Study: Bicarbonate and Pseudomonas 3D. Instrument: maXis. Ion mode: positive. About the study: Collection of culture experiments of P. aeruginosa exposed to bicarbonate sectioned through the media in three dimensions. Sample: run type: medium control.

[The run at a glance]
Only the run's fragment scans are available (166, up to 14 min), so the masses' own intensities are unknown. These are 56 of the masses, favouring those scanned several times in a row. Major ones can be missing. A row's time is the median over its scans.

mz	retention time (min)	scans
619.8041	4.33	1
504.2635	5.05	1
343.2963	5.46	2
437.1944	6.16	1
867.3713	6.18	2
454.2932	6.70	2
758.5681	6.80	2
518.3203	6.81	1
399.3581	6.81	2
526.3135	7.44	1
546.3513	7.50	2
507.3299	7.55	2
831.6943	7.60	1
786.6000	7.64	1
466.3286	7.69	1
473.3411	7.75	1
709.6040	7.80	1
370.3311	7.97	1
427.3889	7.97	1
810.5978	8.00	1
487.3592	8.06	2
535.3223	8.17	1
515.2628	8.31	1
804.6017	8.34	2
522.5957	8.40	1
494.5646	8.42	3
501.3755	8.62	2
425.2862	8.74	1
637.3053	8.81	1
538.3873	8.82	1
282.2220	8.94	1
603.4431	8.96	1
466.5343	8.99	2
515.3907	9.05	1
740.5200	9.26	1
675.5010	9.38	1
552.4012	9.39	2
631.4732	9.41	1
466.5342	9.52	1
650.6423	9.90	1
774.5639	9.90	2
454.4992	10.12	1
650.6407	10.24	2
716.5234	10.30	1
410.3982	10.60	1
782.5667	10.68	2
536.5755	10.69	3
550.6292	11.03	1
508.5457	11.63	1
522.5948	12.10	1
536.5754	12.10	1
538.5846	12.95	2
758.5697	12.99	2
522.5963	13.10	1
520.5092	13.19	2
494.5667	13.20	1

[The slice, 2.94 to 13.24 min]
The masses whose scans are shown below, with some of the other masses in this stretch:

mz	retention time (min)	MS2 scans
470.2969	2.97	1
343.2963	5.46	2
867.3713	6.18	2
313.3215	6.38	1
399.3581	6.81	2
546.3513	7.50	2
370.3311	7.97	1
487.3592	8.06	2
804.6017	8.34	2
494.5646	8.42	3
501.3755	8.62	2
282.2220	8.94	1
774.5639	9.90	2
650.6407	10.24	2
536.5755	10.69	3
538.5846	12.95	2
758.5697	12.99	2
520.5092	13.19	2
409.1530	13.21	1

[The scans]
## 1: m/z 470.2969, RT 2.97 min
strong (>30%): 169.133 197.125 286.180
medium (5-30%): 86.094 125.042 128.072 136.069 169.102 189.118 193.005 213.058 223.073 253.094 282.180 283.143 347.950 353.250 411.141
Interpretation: Tentative composition C22H40N5O6+. (p = 0.60).
Assigned peaks:
282.180 C14H24N3O3+
253.094 C10H13N4O4+
223.073 C10H11N2O4+
197.125 C5H17N4O4+
169.133 C9H17N2O+
169.102 C13H13+

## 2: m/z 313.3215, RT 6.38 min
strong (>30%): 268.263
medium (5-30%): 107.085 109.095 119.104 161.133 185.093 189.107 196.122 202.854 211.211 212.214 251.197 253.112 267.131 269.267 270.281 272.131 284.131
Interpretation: Tentative composition C19H41N2O+. Some main peaks are unassigned, so the spectrum may be mixed.

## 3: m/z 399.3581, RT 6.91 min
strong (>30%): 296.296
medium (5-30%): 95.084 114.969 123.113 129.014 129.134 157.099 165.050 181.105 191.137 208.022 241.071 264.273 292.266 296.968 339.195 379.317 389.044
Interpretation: Likely formula C23H46N2O3 ([M+H]+, ion C23H47N2O3+). Some main peaks are unassigned, so the spectrum may be mixed.

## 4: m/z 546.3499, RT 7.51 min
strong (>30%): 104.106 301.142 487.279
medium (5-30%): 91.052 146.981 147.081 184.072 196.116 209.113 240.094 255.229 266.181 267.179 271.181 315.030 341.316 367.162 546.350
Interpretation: The ion is C26H54NNaO7P+. A better scan would help confirm this. (p = 0.92).
Assigned peaks:
546.350 C26H54NNaO7P+ precursor
487.279 C23H45NaO7P+
301.142 C11H26O7P+
147.081 C10H11O+
146.981 C2H5NaO4P+
104.106 C5H14NO+

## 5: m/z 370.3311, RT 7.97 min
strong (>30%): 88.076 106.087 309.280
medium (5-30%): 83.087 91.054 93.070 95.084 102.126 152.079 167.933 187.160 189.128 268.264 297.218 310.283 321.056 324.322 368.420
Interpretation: The ion is C22H44NO3+.

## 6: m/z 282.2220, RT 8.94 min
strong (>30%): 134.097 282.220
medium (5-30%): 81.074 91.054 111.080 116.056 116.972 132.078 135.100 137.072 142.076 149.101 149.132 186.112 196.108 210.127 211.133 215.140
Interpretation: Likely formula C20H27N ([M+H]+, ion C20H28N+). (p = 0.84).
Assigned peaks:
282.220 C20H28N+ precursor
210.127 C15H16N+
149.132 C11H17+
134.097 C9H12N+
91.054 C7H7+

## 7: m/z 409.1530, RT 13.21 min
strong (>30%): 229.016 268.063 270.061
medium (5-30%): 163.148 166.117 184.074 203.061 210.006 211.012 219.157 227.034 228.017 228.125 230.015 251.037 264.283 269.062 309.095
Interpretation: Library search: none. No confident formula. Low-mass fragments fit 163.148 C12H19+.

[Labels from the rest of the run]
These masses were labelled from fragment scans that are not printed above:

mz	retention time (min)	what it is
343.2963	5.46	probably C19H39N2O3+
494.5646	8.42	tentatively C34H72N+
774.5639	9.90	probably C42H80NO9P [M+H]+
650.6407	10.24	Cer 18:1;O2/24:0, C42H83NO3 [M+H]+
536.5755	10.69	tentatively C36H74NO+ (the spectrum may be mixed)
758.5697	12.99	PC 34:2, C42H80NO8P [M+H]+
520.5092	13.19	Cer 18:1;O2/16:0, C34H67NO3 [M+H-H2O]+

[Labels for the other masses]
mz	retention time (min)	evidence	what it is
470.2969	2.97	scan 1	tentatively C22H40N5O6+
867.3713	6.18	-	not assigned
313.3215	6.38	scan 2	tentatively C19H41N2O+ (the spectrum may be mixed)
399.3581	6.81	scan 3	probably C23H46N2O3 [M+H]+ (the spectrum may be mixed)
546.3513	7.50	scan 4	probably C26H54NNaO7P+
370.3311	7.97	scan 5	probably C22H44NO3+
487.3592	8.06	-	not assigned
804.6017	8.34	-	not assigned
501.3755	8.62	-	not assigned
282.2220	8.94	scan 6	probably C20H27N [M+H]+
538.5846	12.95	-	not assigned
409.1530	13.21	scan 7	not assigned